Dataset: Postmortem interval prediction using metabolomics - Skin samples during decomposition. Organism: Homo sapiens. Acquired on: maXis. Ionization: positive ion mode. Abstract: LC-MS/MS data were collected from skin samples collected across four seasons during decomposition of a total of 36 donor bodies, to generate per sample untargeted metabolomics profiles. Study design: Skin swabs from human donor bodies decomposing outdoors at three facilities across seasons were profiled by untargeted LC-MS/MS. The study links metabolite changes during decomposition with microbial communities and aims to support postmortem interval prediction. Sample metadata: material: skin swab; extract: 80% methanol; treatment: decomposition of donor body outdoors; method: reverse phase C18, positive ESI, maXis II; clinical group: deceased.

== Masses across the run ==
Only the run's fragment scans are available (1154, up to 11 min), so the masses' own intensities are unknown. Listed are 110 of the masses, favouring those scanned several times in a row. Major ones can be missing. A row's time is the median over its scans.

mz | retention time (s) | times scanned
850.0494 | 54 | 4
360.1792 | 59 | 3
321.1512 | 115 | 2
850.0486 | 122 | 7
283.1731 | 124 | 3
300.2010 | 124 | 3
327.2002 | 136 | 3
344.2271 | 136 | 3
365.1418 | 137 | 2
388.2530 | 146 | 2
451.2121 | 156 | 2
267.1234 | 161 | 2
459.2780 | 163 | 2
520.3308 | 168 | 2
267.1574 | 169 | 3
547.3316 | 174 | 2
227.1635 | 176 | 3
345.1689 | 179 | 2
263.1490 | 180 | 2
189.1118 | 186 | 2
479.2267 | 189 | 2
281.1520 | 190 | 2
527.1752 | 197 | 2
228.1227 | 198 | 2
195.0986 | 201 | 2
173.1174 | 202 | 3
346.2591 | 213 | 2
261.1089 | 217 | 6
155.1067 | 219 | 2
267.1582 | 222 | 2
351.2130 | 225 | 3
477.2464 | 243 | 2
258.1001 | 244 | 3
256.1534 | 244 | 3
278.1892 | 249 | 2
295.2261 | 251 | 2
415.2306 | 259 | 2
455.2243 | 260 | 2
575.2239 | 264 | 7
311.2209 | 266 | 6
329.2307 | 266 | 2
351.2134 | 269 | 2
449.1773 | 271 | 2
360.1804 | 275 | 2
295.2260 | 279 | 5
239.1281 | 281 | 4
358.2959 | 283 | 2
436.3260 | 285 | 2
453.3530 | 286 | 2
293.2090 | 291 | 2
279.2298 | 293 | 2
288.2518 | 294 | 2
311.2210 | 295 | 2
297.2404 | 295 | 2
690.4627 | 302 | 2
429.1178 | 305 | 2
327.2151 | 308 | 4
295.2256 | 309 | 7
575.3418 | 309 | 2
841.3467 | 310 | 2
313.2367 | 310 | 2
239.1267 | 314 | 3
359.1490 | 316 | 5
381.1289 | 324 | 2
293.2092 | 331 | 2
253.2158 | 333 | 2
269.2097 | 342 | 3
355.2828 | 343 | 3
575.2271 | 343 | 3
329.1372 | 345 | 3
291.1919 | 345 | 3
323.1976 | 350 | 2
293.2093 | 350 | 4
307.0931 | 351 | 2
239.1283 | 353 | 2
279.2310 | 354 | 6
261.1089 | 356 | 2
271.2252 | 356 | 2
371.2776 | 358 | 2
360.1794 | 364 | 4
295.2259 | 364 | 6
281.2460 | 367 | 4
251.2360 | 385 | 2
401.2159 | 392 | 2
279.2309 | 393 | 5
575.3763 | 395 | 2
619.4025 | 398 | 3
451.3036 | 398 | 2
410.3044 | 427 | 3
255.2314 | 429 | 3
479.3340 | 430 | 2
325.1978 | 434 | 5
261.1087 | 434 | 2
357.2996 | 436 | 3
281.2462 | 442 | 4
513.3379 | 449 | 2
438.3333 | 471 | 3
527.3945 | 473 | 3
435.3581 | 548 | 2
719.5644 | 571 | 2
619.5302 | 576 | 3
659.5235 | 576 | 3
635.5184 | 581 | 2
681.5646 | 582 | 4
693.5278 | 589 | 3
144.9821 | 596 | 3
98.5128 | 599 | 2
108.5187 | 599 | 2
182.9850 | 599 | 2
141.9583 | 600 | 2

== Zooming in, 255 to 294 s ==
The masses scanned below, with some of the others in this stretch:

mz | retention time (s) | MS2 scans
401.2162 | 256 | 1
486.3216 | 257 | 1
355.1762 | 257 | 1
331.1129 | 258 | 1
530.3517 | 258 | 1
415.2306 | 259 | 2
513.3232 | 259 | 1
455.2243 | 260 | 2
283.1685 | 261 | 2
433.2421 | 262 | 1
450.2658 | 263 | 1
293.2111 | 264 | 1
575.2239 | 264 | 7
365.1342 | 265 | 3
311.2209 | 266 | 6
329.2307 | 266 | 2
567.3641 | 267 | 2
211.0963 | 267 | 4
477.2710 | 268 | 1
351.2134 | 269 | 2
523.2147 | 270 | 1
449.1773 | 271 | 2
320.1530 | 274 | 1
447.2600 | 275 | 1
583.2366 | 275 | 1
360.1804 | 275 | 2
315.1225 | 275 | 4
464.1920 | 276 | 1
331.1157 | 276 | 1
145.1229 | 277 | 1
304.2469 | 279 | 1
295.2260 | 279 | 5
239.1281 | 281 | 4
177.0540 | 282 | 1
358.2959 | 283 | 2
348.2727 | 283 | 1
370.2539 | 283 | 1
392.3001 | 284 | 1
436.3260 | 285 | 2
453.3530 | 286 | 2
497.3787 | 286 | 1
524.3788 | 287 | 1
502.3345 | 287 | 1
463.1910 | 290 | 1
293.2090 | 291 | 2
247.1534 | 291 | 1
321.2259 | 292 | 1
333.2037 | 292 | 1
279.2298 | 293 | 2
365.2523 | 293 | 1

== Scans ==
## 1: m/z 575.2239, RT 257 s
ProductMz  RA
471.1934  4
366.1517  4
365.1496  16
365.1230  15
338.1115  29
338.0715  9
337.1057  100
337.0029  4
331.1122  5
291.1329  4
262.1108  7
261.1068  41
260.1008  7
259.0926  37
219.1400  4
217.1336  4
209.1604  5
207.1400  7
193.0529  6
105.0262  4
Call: Ion C31H36NaO9+, likely [M+Na]+ of C31H36O9; structure open. A better scan would help confirm this. Estimated probability 0.70.
Peak assignments:
m/z 207.1400 C13H19O2+
m/z 219.1400 C14H19O2+
m/z 259.0926 C13H16NaO4+
m/z 291.1329 C18H20NaO2+
m/z 331.1122 C16H20NaO6+
m/z 365.1496 C24H22NaO2+

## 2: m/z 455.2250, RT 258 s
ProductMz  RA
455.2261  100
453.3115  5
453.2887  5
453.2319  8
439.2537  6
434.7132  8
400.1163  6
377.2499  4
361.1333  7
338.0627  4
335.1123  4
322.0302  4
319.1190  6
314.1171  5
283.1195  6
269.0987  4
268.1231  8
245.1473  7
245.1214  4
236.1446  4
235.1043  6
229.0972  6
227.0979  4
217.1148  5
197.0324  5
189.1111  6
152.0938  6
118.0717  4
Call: Tentative composition C21H36NaO9+. This ion alone may not settle the call.

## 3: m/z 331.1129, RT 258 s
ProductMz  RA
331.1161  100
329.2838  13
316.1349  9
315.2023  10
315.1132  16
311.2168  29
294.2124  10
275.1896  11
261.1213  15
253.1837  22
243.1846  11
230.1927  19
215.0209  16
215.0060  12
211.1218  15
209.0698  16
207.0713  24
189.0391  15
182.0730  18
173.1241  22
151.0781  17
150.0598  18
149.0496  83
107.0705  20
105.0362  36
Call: Tentative composition C18H19O6+. A better scan would help confirm this. Much of the strong signal is not assigned to this ion.

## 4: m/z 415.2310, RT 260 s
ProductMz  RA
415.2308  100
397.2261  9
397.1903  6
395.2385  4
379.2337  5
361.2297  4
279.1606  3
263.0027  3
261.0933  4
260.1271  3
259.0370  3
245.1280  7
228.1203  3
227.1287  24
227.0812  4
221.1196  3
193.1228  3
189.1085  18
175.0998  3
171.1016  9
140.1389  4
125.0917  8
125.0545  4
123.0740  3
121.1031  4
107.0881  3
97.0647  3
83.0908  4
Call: Tentative composition C21H35O8+. May be an in-source fragment.

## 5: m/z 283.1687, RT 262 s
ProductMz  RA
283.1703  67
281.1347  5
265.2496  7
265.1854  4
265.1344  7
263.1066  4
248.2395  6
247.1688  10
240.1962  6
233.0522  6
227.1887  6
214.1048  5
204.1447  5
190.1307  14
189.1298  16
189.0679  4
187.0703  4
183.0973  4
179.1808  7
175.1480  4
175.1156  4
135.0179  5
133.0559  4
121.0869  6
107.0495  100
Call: Ion formula C19H23O2+; adduct and structure open. A better scan would help confirm this. Estimated probability 0.91.
Peak assignments:
m/z 107.0495 C7H7O+
m/z 175.1480 C13H19+
m/z 283.1703 C19H23O2+ (precursor)

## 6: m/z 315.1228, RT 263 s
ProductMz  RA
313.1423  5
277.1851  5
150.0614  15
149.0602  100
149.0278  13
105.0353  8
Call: Ion C18H19O5+, likely [M+H]+ of C18H18O5; structure open. A better scan would help confirm this. Estimated probability 0.76.
Peak assignments:
m/z 105.0353 C7H5O+
m/z 149.0602 C9H9O2+
Ranked candidates for C18H18O5 [M+H]+:
Diethylene glycol dibenzoate, O=C(OCCOCCOC(=O)c1ccccc1)c1ccccc1 (0.10)
other (0.90)

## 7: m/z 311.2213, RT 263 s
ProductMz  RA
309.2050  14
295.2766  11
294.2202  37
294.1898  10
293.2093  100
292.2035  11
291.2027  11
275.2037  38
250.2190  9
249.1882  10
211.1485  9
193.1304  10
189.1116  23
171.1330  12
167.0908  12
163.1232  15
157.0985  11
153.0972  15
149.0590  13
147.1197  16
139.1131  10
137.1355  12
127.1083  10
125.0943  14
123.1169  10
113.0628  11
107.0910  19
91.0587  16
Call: Tentative composition C18H31O4+. Estimated probability 0.84.
Peak assignments:
m/z 123.1169 C9H15+
m/z 139.1131 C9H15O+
m/z 149.0590 C9H9O2+
m/z 189.1116 C9H17O4+
m/z 211.1485 C16H19+
m/z 275.2037 C18H27O2+ loss of 2 H2O
m/z 293.2093 C18H29O3+ loss of H2O

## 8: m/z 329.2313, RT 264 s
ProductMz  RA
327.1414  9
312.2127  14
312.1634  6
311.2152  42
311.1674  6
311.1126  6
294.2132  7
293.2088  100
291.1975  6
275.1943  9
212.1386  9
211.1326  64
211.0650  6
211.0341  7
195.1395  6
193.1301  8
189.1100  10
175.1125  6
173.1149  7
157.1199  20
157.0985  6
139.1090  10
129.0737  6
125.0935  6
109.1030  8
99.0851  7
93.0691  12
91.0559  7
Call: Tentative composition C18H33O5+. A better scan would help confirm this. Estimated probability 0.79.
Peak assignments:
m/z 91.0559 C7H7+
m/z 93.0691 C7H9+
m/z 109.1030 C8H13+
m/z 175.1125 C12H15O+
m/z 195.1395 C12H19O2+
m/z 211.1326 C12H19O3+
m/z 293.2088 C18H29O3+ loss of 2 H2O

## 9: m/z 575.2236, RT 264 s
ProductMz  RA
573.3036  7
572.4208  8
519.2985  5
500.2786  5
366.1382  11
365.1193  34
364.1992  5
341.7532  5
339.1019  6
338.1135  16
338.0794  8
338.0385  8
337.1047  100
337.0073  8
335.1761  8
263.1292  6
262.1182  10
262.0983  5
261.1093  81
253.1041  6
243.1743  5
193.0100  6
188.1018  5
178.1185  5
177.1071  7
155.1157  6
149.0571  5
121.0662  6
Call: Ion C31H36NaO9+, likely [M+Na]+ of C31H36O9; structure open. A better scan would help confirm this. Estimated probability 0.73.
Peak assignments:
m/z 121.0662 C8H9O+
m/z 149.0571 C7H10NaO2+
m/z 193.0100 C7H6NaO5+
m/z 261.1093 C13H18NaO4+
m/z 263.1292 C15H19O4+

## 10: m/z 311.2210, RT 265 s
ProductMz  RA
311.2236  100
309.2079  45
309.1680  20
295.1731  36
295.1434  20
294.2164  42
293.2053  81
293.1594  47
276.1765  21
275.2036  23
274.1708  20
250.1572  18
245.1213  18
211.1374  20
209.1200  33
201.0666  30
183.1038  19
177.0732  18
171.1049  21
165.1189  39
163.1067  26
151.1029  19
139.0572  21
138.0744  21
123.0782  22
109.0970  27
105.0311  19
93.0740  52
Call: Ion formula C18H31O4+; adduct and structure open. A better scan would help confirm this. Much of the strong signal is not assigned to this ion.

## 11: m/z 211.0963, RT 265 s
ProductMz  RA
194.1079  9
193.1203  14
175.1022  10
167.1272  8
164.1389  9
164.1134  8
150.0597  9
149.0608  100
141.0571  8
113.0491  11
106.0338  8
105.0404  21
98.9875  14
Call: Tentative composition C11H15O4+. Estimated probability 0.81.
Peak assignments:
m/z 149.0608 C9H9O2+ loss of C2H6O2
Ranked candidates for C11H14O4 [M+H]+:
2-(2-Hydroxyethoxy)ethyl benzoate, O=C(OCCOCCO)c1ccccc1 (0.17)
other (0.83)

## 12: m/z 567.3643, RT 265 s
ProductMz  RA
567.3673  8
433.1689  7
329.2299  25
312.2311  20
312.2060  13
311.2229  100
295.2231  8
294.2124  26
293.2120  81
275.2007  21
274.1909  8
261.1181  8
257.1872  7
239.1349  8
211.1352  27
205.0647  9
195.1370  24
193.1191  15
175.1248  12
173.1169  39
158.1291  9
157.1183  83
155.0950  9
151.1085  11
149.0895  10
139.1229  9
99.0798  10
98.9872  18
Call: Formula: undetermined. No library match.

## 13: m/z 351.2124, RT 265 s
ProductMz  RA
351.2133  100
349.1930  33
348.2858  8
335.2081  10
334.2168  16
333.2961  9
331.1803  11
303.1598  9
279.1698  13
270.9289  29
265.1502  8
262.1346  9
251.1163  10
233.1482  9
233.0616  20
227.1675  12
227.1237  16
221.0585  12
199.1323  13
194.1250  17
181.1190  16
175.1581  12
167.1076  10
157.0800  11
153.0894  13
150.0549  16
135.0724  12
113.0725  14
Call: Tentative composition C20H31O5+. A better scan would help confirm this. Much of the strong signal is not assigned to this ion.

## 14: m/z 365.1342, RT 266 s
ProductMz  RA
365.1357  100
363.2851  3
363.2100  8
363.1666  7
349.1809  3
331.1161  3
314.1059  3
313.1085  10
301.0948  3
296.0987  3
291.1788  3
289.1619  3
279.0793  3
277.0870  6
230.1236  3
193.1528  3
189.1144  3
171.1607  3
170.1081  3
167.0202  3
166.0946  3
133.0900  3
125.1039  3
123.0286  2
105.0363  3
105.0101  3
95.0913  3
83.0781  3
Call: Tentative composition C20H22NaO5+. This ion alone may not settle the call.

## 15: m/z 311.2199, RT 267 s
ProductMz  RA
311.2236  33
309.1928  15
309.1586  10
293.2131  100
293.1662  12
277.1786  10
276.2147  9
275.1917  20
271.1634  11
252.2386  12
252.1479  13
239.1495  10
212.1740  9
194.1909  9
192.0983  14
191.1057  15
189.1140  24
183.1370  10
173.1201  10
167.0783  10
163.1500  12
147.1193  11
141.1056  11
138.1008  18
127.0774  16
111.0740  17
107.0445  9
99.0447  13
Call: Ion formula C18H31O4+; adduct and structure open. A better scan would help confirm this.

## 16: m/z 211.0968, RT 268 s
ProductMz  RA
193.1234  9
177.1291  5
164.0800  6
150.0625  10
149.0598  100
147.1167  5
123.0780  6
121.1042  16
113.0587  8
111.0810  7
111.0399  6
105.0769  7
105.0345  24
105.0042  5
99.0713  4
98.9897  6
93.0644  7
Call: Tentatively 2-(2-Hydroxyethoxy)ethyl benzoate, O=C(OCCOCCO)c1ccccc1 (C11H14O4, [M+H]+). Estimated probability 0.51. Class: Benzene and substituted derivatives. A better scan would help confirm this.
Peak assignments:
m/z 105.0345 C7H5O+
m/z 111.0810 C7H11O+
m/z 113.0587 C6H9O2+ loss of C5H6O2
m/z 149.0598 C9H9O2+ loss of C2H6O2
Ranked candidates for C11H14O4 [M+H]+:
2-(2-Hydroxyethoxy)ethyl benzoate, O=C(OCCOCCO)c1ccccc1 (0.51)
other (0.49)

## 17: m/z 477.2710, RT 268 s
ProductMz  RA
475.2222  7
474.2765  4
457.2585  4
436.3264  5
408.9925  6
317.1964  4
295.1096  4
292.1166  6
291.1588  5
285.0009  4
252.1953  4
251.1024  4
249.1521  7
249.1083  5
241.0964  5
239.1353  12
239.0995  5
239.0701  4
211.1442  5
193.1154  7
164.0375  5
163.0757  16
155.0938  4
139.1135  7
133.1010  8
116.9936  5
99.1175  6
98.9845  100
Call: Fragments with one fitting formula: 139.1135 C9H15O+, 99.1175 C7H15+. Formula: undetermined. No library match.

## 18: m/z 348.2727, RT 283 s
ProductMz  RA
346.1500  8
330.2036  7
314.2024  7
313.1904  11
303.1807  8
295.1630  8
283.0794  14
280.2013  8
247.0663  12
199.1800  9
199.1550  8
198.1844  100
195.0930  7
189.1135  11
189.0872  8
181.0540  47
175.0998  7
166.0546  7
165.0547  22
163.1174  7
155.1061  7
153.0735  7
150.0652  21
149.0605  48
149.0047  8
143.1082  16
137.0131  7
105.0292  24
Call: Ion C18H38NO5+, likely [M+H]+ of C18H37NO5; structure open. A better scan would help confirm this. Estimated probability 0.93.
Peak assignments:
m/z 143.1082 C8H15O2+
m/z 149.0605 C9H9O2+
m/z 155.1061 C9H15O2+
m/z 189.1135 C9H17O4+
m/z 198.1844 C12H24NO+
Ranked candidates for C18H37NO5 [M+H]+:
CCCCCCCCCC(=O)NCCOCCOCCOCCO (in silico) (0.21)
other (0.79)

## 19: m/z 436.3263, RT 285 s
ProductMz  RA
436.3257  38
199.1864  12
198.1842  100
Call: Ion C22H46NO7+, likely [M+H]+ of C22H45NO7; structure open. Estimated probability 0.97.
Peak assignments:
m/z 198.1842 C12H24NO+
m/z 436.3257 C22H46NO7+ (precursor)
Ranked candidates for C22H45NO7 [M+H]+:
CCCCCCCCCC(=O)NCCOCCOCCOCCOCCOCCO (in silico) (0.23)
other (0.77)

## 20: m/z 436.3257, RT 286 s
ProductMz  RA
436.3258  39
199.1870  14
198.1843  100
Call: Ion C22H46NO7+, likely [M+H]+ of C22H45NO7; structure open. Estimated probability 0.97.
Peak assignments:
m/z 198.1843 C12H24NO+
m/z 436.3258 C22H46NO7+ (precursor)
Ranked candidates for C22H45NO7 [M+H]+:
CCCCCCCCCC(=O)NCCOCCOCCOCCOCCOCCO (in silico) (0.23)
other (0.77)

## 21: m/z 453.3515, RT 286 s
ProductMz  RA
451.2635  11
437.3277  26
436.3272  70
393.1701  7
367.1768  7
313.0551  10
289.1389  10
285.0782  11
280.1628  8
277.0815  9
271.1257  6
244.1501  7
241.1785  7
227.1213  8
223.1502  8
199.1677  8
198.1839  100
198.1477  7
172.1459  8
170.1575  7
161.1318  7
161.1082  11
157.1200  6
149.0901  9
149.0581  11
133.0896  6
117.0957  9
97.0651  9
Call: Elutes with scan 19, and together they fit one molecule, C22H45NO7, as [M+H]+ there and [M+NH4]+ here. So this ion is probably C22H49N2O7+.
Peak assignments:
m/z 97.0651 C6H9O+
m/z 149.0581 C9H9O2+
m/z 161.1082 C10H13N2+
m/z 161.1318 C12H17+
m/z 198.1477 C11H20NO2+
m/z 198.1839 C12H24NO+
m/z 199.1677 C12H23O2+
m/z 223.1502 C17H19+
m/z 241.1785 C14H25O3+
m/z 436.3272 C22H46NO7+ loss of NH3

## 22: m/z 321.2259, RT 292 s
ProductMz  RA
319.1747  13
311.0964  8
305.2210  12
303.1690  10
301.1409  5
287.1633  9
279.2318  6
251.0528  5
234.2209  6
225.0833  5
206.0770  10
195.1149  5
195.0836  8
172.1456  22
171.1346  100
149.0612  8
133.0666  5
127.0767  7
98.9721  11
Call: Ion formula C16H33O6+; adduct and structure open. A better scan would help confirm this. Much of the strong signal is not assigned to this ion.

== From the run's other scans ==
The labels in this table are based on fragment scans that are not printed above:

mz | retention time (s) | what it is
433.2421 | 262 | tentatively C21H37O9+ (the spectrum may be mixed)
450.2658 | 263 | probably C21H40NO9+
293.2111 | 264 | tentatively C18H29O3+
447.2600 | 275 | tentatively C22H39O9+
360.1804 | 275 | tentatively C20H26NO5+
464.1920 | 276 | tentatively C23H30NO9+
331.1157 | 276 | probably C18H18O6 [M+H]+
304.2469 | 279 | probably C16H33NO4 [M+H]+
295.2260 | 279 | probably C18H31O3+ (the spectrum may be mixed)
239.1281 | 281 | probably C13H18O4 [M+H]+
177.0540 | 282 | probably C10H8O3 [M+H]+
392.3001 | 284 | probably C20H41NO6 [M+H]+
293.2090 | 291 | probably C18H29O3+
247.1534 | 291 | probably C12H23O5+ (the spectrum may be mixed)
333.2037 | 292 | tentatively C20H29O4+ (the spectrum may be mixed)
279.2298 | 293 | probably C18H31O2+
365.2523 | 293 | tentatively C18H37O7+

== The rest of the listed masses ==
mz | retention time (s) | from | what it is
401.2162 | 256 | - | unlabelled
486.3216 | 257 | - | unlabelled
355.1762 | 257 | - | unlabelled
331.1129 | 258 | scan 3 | tentatively C18H19O6+ (the spectrum may be mixed)
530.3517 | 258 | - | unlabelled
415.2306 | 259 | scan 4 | tentatively C21H35O8+
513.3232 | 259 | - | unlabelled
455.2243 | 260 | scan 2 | tentatively C21H36NaO9+
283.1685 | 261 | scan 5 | probably C19H23O2+
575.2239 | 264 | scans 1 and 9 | probably C31H36O9 [M+Na]+
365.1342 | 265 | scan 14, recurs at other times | tentatively C20H22NaO5+ (perhaps background, or a peak's tail)
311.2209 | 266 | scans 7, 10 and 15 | tentatively C18H31O4+
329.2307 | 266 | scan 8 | tentatively C18H33O5+
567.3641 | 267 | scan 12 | unlabelled
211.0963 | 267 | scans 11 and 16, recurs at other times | tentatively 2-(2-Hydroxyethoxy)ethyl benzoate, C11H14O4 [M+H]+, usually a lab contaminant (perhaps background, or a peak's tail)
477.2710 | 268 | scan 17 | unlabelled
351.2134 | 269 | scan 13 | tentatively C20H31O5+ (the spectrum may be mixed)
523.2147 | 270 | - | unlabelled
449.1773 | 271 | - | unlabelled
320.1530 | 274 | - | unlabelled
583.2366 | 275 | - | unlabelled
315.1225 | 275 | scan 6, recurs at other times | probably C18H18O5 [M+H]+ (perhaps background, or a peak's tail)
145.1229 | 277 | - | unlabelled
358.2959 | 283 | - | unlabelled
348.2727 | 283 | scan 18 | probably C18H37NO5 [M+H]+
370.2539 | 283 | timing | probably [M+Na]+ of the molecule that gives 348.2727 (C18H37NO5)
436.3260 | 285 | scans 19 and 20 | probably C22H45NO7 [M+H]+
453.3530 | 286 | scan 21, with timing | probably [M+NH4]+ of the molecule that gives 436.3260 (C22H45NO7)
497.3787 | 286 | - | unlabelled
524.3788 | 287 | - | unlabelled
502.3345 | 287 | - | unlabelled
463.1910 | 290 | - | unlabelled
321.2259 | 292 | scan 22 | probably C16H33O6+ (the spectrum may be mixed)

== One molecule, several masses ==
- At 283 s, 2 masses probably come from one molecule, C18H37NO5: 348.2727 [M+H]+ and 370.2539 [M+Na]+.
- At 285 s, 2 masses probably come from one molecule, C22H45NO7: 436.3260 [M+H]+ and 453.3530 [M+NH4]+.